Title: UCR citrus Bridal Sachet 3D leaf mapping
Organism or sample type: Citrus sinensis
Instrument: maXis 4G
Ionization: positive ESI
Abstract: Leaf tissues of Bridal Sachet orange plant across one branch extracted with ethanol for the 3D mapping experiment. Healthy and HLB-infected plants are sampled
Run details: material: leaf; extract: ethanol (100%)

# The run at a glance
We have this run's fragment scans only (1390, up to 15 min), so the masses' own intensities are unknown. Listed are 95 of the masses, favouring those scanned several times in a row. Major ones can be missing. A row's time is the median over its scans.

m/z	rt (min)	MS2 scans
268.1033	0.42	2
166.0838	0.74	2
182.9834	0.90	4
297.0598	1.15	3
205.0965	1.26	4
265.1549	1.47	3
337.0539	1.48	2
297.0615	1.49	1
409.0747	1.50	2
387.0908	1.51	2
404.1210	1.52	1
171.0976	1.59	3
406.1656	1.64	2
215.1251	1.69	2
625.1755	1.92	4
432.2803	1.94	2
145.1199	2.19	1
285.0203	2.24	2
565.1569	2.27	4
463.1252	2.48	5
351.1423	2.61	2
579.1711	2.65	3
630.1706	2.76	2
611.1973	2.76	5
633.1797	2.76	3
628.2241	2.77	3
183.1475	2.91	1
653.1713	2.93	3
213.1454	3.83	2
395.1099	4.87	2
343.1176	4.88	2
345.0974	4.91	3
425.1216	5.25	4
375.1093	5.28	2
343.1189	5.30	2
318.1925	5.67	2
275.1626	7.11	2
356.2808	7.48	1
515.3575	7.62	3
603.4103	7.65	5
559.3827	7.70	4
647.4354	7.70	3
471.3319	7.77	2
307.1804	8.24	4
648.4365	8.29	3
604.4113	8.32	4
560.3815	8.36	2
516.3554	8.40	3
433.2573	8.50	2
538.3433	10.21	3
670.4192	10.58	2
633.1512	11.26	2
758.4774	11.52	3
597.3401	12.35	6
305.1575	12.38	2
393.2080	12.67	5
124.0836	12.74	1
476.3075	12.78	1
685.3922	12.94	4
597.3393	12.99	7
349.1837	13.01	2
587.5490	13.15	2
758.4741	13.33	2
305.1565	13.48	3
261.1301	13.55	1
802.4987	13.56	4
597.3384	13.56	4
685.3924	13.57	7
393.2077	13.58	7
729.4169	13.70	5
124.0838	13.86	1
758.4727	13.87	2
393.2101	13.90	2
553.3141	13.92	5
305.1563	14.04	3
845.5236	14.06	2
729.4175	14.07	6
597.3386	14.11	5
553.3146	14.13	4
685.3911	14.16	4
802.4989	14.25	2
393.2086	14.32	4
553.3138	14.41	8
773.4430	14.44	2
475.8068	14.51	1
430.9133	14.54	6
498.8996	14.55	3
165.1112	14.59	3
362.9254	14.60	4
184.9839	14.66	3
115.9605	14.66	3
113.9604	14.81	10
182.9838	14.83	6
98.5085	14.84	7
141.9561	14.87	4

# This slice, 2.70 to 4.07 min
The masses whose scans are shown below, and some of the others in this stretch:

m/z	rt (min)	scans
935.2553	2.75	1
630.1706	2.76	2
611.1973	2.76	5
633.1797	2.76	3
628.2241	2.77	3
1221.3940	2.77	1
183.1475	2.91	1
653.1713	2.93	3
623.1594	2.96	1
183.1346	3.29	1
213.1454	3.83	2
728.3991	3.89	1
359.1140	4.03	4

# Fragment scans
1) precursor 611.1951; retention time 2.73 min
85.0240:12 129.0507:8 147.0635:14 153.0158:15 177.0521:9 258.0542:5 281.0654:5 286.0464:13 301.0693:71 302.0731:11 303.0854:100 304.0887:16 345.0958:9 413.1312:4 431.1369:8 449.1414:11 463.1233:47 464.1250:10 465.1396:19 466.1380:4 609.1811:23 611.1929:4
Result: [M+H]+ of C28H34O15; probably Hesperidin, COc1ccc(C2CC(=O)c3c(O)cc(OC4OC(COC5OC(C)C(O)C(O)C5O)C(O)C(O)C4O)cc3O2)cc1O or a near isomer. Likely class: Flavonoids.
Possible structures for C28H34O15 [M+H]+ (probability):
Hesperidin, COc1ccc(C2CC(=O)c3c(O)cc(OC4OC(COC5OC(C)C(O)C(O)C5O)C(O)C(O)C4O)cc3O2)cc1O (0.35)
Neohesperidin, COc1ccc(C2CC(=O)c3c(O)cc(OC4OC(CO)C(O)C(O)C4OC4OC(C)C(O)C(O)C4O)cc3O2)cc1O (0.04)
Clematin, COc1cc(C2CC(=O)c3c(O)cc(OC4OC(COC5OC(C)C(O)C(O)C5O)C(O)C(O)C4O)cc3O2)ccc1O (0.04)
COc1ccc(C=CC(=O)c2c(O)cc(OC3OC(CO)C(O)C(O)C3OC3OC(C)C(O)C(O)C3O)cc2O)cc1O (0.04)
not listed (0.53)
Peaks:
m/z 147.0635 C6H11O4+
m/z 281.0654 C13H13O7+
m/z 301.0693 C16H13O6+
m/z 303.0854 C16H15O6+
m/z 345.0958 C18H17O7+
m/z 413.1312 C15H25O13+
m/z 431.1369 C15H27O14+
m/z 449.1414 C22H25O10+
m/z 463.1233 C22H23O11+
m/z 465.1396 C22H25O11+
m/z 611.1929 C28H35O15+ (precursor)

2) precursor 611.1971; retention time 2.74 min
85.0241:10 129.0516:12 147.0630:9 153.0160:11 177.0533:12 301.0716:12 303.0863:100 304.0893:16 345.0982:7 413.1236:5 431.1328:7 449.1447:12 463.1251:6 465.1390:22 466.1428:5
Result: Hesperidin, C28H34O15, [M+H]+, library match (level 2). SMILES COc1ccc(C2CC(=O)c3c(O)cc(OC4OC(COC5OC(C)C(O)C(O)C5O)C(O)C(O)C4O)cc3O2)cc1O The spectrum does not separate it from 7-[(2-O-alpha-L-Rhamnopyranosyl-beta-D-glucopyranosyl)oxy]-4',5-dihydroxy-3'-methoxyflavanone (COc1cc(C2CC(=O)c3c(O)cc(OC4OC(CO)C(O)C(O)C4OC4OC(C)C(O)C(O)C4O)cc3O2)ccc1O). Class: Phenylpropanoids and polyketides > Flavonoids.
Peaks:
m/z 177.0533 C10H9O3+
m/z 303.0863 C16H15O6+
m/z 431.1328 C22H23O9+
m/z 449.1447 C22H25O10+
m/z 465.1390 C22H25O11+

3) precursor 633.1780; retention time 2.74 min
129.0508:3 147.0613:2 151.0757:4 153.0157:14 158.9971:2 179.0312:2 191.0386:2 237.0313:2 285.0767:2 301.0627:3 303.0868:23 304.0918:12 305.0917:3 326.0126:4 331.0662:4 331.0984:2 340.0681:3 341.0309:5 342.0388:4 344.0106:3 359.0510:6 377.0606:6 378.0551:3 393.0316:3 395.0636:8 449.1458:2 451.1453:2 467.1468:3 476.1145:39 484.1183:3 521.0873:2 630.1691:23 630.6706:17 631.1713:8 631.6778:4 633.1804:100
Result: Elutes with scan 1, and together they fit one molecule, C28H34O15, as [M+H]+ there and [M+Na]+ here. Without that clue: [M+Na]+ of C28H34O15; probably COc1cc(C2CC(=O)c3c(O)cc(OC4OC(CO)C(O)C(O)C4OC4OC(C)C(O)C(O)C4O)cc3O2)ccc1O or a near isomer.
Peaks:
m/z 129.0508 C4H10NaO3+
m/z 151.0757 C9H11O2+
m/z 153.0157 C5H6NaO4+
m/z 179.0312 C7H8NaO4+
m/z 285.0767 C16H13O5+
m/z 303.0868 C16H15O6+
m/z 331.0662 C13H15O10+
m/z 377.0606 C19H14NaO7+
m/z 393.0316 C13H13O14+
m/z 451.1453 C18H27O13+
m/z 633.1804 C28H34NaO15+ (precursor)

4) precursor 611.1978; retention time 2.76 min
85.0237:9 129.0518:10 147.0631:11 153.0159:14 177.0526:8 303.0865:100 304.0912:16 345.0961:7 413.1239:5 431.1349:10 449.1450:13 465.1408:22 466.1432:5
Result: C28H34O15, seen as [M+H]+. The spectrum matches Hesperidin, COc1ccc(C2CC(=O)c3c(O)cc(OC4OC(COC5OC(C)C(O)C(O)C5O)C(O)C(O)C4O)cc3O2)cc1O (MSI level 2). Alternative with the same formula: Neohesperidin (COc1ccc(C2CC(=O)c3c(O)cc(OC4OC(CO)C(O)C(O)C4OC4OC(C)C(O)C(O)C4O)cc3O2)cc1O).
Peaks:
m/z 147.0631 C6H11O4+
m/z 177.0526 C10H9O3+
m/z 303.0865 C16H15O6+
m/z 345.0961 C18H17O7+
m/z 431.1349 C22H23O9+
m/z 449.1450 C22H25O10+
m/z 465.1408 C22H25O11+

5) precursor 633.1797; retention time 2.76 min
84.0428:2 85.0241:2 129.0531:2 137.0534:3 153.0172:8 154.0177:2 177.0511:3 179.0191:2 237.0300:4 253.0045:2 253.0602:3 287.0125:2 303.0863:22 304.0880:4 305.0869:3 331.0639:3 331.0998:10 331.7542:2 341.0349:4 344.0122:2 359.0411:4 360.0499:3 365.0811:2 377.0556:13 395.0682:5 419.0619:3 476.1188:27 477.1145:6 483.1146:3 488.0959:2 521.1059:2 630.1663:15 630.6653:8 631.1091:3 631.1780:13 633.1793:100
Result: Comes out with scan 1, and the two masses fit one molecule, C28H34O15, as [M+H]+ there and [M+Na]+ here. Going by this scan only: [M+Na]+ of C28H34O15; probably COc1cc(C2CC(=O)c3c(O)cc(OC4OC(CO)C(O)C(O)C4OC4OC(C)C(O)C(O)C4O)cc3O2)ccc1O or a near isomer.
Peaks:
m/z 153.0172 C7H5O4+
m/z 177.0511 C8H10NaO3+
m/z 179.0191 C5H7O7+
m/z 253.0602 C17H10NaO+
m/z 287.0125 C12H8NaO7+
m/z 303.0863 C16H15O6+
m/z 305.0869 C12H17O9+
m/z 365.0811 C15H18NaO9+
m/z 419.0619 C19H15O11+
m/z 477.1145 C26H21O9+
m/z 483.1146 C21H23O13+
m/z 633.1793 C28H34NaO15+ (precursor)

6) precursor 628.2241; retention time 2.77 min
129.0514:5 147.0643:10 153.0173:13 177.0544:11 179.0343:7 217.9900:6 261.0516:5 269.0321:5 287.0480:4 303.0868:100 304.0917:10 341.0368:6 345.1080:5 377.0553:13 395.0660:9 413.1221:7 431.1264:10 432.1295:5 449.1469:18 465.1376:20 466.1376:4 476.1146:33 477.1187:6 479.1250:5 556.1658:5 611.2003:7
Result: Appears at about the same time as scan 1, and the two masses fit one molecule, C28H34O15, as [M+H]+ there and [M+NH4]+ here. Hesperidin, COc1ccc(C2CC(=O)c3c(O)cc(OC4OC(COC5OC(C)C(O)C(O)C5O)C(O)C(O)C4O)cc3O2)cc1O or a close isomer (C28H34O15, [M+NH4]+). This scan alone may not settle the call.
Possible structures for C28H34O15 [M+NH4]+ (probability):
Hesperidin, COc1ccc(C2CC(=O)c3c(O)cc(OC4OC(COC5OC(C)C(O)C(O)C5O)C(O)C(O)C4O)cc3O2)cc1O (0.41)
COc1ccc(C2CC(=O)c3c(O)cc(OC4OC(CO)C(OC5OC(C)C(O)C(O)C5O)C(O)C4O)cc3O2)cc1O (0.07)
Neohesperidin, COc1ccc(C2CC(=O)c3c(O)cc(OC4OC(CO)C(O)C(O)C4OC4OC(C)C(O)C(O)C4O)cc3O2)cc1O (0.07)
COc1ccc(C2CC(=O)c3cc(OC4OC(COC5OC(C)C(O)C(O)C5O)C(O)C(O)C4O)cc(O)c3O2)cc1O (0.03)
not listed (0.42)
Peaks:
m/z 147.0643 C6H11O4+
m/z 153.0173 C7H5O4+
m/z 177.0544 C10H9O3+
m/z 179.0343 C9H7O4+
m/z 261.0516 C17H9O3+
m/z 303.0868 C16H15O6+
m/z 345.1080 C22H17O4+
m/z 377.0553 C10H17O15+
m/z 465.1376 C22H25O11+
m/z 556.1658 C24H30NO14+
m/z 611.2003 C28H35O15+

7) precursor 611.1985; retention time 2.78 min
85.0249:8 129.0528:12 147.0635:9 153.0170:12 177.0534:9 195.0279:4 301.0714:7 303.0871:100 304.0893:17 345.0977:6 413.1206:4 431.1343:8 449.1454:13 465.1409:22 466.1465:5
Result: [M+H]+ of C28H34O15. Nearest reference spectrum Hesperidin, COc1ccc(C2CC(=O)c3c(O)cc(OC4OC(COC5OC(C)C(O)C(O)C5O)C(O)C(O)C4O)cc3O2)cc1O; the fit is partial, so an isomer is as likely. The isomer 7-[(2-O-alpha-L-Rhamnopyranosyl-beta-D-glucopyranosyl)oxy]-4',5-dihydroxy-3'-methoxyflavanone (COc1cc(C2CC(=O)c3c(O)cc(OC4OC(CO)C(O)C(O)C4OC4OC(C)C(O)C(O)C4O)cc3O2)ccc1O) fits about as well. (Flavonoids).
Peaks:
m/z 129.0528 C6H9O3+
m/z 147.0635 C6H11O4+
m/z 153.0170 C7H5O4+
m/z 177.0534 C10H9O3+
m/z 195.0279 C9H7O5+
m/z 303.0871 C16H15O6+
m/z 345.0977 C18H17O7+
m/z 413.1206 C22H21O8+
m/z 431.1343 C22H23O9+
m/z 449.1454 C22H25O10+
m/z 465.1409 C22H25O11+

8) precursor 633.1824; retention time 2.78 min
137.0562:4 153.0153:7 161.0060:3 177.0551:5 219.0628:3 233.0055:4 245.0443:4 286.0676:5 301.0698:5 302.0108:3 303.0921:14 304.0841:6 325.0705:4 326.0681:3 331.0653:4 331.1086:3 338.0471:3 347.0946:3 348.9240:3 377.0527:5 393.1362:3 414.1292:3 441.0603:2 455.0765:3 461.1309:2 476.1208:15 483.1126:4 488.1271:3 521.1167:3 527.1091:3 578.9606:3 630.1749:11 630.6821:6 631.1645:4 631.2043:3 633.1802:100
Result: Comes out with scan 1, and the two masses fit one molecule, C28H34O15, as [M+H]+ there and [M+Na]+ here. That would make the ion C28H34NaO15+.
Peaks:
m/z 137.0562 C6H10NaO2+
m/z 153.0153 C5H6NaO4+
m/z 177.0551 C10H9O3+
m/z 245.0443 C13H9O5+
m/z 303.0921 C9H19O11+
m/z 441.0603 C16H18NaO13+
m/z 461.1309 C19H25O13+
m/z 527.1091 C24H24NaO12+
m/z 633.1802 C28H34NaO15+ (precursor)

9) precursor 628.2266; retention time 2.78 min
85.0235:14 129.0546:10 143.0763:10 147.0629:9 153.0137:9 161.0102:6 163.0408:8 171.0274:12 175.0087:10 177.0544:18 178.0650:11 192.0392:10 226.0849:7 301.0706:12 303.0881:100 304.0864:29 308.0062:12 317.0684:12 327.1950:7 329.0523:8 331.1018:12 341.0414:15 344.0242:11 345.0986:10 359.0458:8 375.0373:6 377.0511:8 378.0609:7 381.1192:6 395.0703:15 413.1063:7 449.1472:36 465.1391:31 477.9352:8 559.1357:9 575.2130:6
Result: Comes out with scan 1, and together they fit one molecule, C28H34O15, as [M+H]+ there and [M+NH4]+ here. So this ion is probably C28H38NO15+.
Peaks:
m/z 129.0546 C6H9O3+
m/z 171.0274 C7H7O5+
m/z 177.0544 C10H9O3+
m/z 178.0650 C13H8N+
m/z 226.0849 C14H12NO2+
m/z 301.0706 C16H13O6+
m/z 304.0864 C8H18NO11+
m/z 317.0684 C9H17O12+
m/z 327.1950 C21H27O3+
m/z 331.1018 C14H19O9+
m/z 344.0242 C12H10NO11+
m/z 359.0458 C10H15O14+
m/z 375.0373 C10H15O15+
m/z 413.1063 C18H21O11+
m/z 449.1472 C15H29O15+
m/z 465.1391 C22H25O11+

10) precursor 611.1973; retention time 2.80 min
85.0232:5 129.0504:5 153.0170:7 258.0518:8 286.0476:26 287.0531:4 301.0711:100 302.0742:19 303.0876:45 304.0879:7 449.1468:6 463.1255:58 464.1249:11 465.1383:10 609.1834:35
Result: [M+H]+ of C28H34O15; probably Hesperidin, COc1ccc(C2CC(=O)c3c(O)cc(OC4OC(COC5OC(C)C(O)C(O)C5O)C(O)C(O)C4O)cc3O2)cc1O or a near isomer. Likely class: Flavonoids.
Possible structures for C28H34O15 [M+H]+ (probability):
Hesperidin, COc1ccc(C2CC(=O)c3c(O)cc(OC4OC(COC5OC(C)C(O)C(O)C5O)C(O)C(O)C4O)cc3O2)cc1O (0.35)
Neohesperidin, COc1ccc(C2CC(=O)c3c(O)cc(OC4OC(CO)C(O)C(O)C4OC4OC(C)C(O)C(O)C4O)cc3O2)cc1O (0.04)
Clematin, COc1cc(C2CC(=O)c3c(O)cc(OC4OC(COC5OC(C)C(O)C(O)C5O)C(O)C(O)C4O)cc3O2)ccc1O (0.04)
COc1ccc(C=CC(=O)c2c(O)cc(OC3OC(CO)C(O)C(O)C3OC3OC(C)C(O)C(O)C3O)cc2O)cc1O (0.04)
not listed (0.53)
Peaks:
m/z 153.0170 C7H5O4+
m/z 301.0711 C16H13O6+
m/z 303.0876 C16H15O6+
m/z 463.1255 C22H23O11+
m/z 465.1383 C22H25O11+

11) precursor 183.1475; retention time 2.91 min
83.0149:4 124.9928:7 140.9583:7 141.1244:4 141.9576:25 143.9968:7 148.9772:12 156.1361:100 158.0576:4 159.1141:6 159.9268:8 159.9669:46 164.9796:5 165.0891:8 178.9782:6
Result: The ion is C10H19N2O+. This scan alone may not settle the call. Some main peaks are unassigned, so the spectrum may be mixed.

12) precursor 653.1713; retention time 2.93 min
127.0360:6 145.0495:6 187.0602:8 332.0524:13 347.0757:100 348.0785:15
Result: Ion C29H33O17+, likely [M+H]+ of C29H32O17; structure open.
Possible structures for C29H32O17 [M+H]+ (probability):
COc1cc(-c2oc3c(OC)c(O)cc(O)c3c(=O)c2OC2OC(COC(=O)CC(C)(O)CC(=O)O)C(O)C(O)C2O)ccc1O (0.29)
COc1cc(-c2oc3cc(O)c(OC)c(O)c3c(=O)c2OC2OC(COC(=O)CC(C)(O)CC(=O)O)C(O)C(O)C2O)ccc1O (in silico) (0.07)
not listed (0.64)
Peaks:
m/z 145.0495 C6H9O4+
m/z 187.0602 C8H11O5+
m/z 347.0757 C17H15O8+

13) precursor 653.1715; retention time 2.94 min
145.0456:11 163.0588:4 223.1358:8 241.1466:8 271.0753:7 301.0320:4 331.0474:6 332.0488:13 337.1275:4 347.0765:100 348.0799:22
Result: The ion is C29H33O17+.
Peaks:
m/z 163.0588 C6H11O5+
m/z 271.0753 C19H11O2+
m/z 301.0320 C15H9O7+
m/z 331.0474 C9H15O13+
m/z 337.1275 C17H21O7+
m/z 347.0765 C17H15O8+

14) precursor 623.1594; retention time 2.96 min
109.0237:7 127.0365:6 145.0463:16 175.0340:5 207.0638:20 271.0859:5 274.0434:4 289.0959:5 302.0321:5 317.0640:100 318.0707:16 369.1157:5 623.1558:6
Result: [M+H]+ of C28H30O16; a weak lead is COc1cc(-c2oc3cc(O)cc(O)c3c(=O)c2OC2OC(COC(=O)CC(C)(O)CC(=O)O)C(O)C(O)C2O)ccc1O or something close to it.
Peaks:
m/z 207.0638 C11H11O4+
m/z 317.0640 C16H13O7+
m/z 369.1157 C17H21O9+
m/z 623.1558 C28H31O16+ (precursor)

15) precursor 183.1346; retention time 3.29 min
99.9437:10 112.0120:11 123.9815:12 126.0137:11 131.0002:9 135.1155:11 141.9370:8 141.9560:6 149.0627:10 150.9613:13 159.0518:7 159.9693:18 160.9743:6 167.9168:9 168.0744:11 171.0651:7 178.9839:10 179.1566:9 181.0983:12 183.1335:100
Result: The ion is C9H20NaO2+. This ion alone may not settle the call.

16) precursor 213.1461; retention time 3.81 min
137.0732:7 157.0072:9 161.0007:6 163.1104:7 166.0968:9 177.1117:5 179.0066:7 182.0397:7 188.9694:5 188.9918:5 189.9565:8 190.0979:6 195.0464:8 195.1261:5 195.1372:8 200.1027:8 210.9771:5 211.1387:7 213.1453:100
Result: The ion is C10H22NaO3+. This ion alone may not settle the call.

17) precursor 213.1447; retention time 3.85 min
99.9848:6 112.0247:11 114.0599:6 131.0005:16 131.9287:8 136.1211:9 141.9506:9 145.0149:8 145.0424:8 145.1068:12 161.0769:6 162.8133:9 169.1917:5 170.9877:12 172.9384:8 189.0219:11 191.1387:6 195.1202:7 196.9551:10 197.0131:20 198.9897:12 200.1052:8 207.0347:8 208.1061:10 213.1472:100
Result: Ion formula probably C10H22NaO3+. This ion alone may not settle the call.

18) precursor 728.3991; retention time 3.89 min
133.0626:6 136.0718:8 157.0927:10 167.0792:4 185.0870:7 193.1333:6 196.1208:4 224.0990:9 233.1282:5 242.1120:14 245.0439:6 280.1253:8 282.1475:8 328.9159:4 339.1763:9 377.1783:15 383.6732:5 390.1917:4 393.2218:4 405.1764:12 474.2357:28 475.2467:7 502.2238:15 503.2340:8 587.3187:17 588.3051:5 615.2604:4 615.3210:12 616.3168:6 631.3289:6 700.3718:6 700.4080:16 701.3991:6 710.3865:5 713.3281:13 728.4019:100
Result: Ion formula probably C36H54N7O9+.
Possible structures for C36H53N7O9 [M+H]+ (probability):
CC(C)CC1NC(=O)C(Cc2ccc(O)cc2)NC(=O)CNC(=O)C(CO)NC(=O)C2CCCN2C(=O)C2CCCN2C(=O)C(CC(C)C)NC1=O (0.20)
Citrusin III, CC(C)CC1NC(=O)C2CCCN2C(=O)C(CO)NC(=O)CNC(=O)C(Cc2ccc(O)cc2)NC(=O)C2CCCN2C(=O)C(CC(C)C)NC1=O (0.11)
not listed (0.69)
Peaks:
m/z 136.0718 C3H10N3O3+
m/z 193.1333 C11H17N2O+
m/z 224.0990 C5H14N5O5+
m/z 233.1282 C13H17N2O2+
m/z 280.1253 C8H18N5O6+
m/z 503.2340 C26H35N2O8+
m/z 631.3289 C32H47N4O9+
m/z 710.3865 C36H52N7O8+
m/z 728.4019 C36H54N7O9+ (precursor)

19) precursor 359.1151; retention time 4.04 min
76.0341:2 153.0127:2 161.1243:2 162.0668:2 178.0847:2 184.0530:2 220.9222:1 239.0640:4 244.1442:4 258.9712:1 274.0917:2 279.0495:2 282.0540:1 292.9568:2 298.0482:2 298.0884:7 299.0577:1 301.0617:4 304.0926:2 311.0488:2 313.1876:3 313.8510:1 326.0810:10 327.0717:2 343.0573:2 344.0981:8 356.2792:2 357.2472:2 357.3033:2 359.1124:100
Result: The ion is C19H19O7+. This scan alone may not settle the call.

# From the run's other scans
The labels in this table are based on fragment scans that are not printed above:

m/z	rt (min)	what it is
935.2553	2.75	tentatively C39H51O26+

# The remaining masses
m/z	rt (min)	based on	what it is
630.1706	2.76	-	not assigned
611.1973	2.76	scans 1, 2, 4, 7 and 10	likely Hesperidin or an isomer, C28H34O15 [M+H]+
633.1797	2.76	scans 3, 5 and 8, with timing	likely COc1cc(C2CC(=O)c3c(O)cc(OC4OC(CO)C(O)C(O)C4OC4OC(C)C(O)C(O)C4O)cc3O2)ccc1O or an isomer, C28H34O15 [M+Na]+, though it may just be [M+Na]+ of the molecule that gives 611.1973 (likely Hesperidin or an isomer)
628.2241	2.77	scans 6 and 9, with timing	probably [M+NH4]+ of the molecule that gives 611.1973 (likely Hesperidin or an isomer)
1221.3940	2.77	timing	probably [2M+H]+ of the molecule that gives 611.1973 (likely Hesperidin or an isomer)
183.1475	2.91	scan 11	probably C10H19N2O+ (the spectrum may be mixed)
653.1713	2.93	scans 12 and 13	probably C29H32O17 [M+H]+
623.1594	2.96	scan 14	tentatively COc1cc(-c2oc3cc(O)cc(O)c3c(=O)c2OC2OC(COC(=O)CC(C)(O)CC(=O)O)C(O)C(O)C2O)ccc1O or an isomer, C28H30O16 [M+H]+
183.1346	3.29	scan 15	probably C9H20NaO2+
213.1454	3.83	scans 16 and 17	probably C10H22NaO3+
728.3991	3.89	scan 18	tentatively C36H54N7O9+
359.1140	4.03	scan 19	probably C19H19O7+

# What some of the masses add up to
- At 2.76 min, 3 masses probably come from one molecule, likely Hesperidin or an isomer (C28H34O15): 611.1973 [M+H]+, 628.2241 [M+NH4]+ and 1221.3940 [2M+H]+.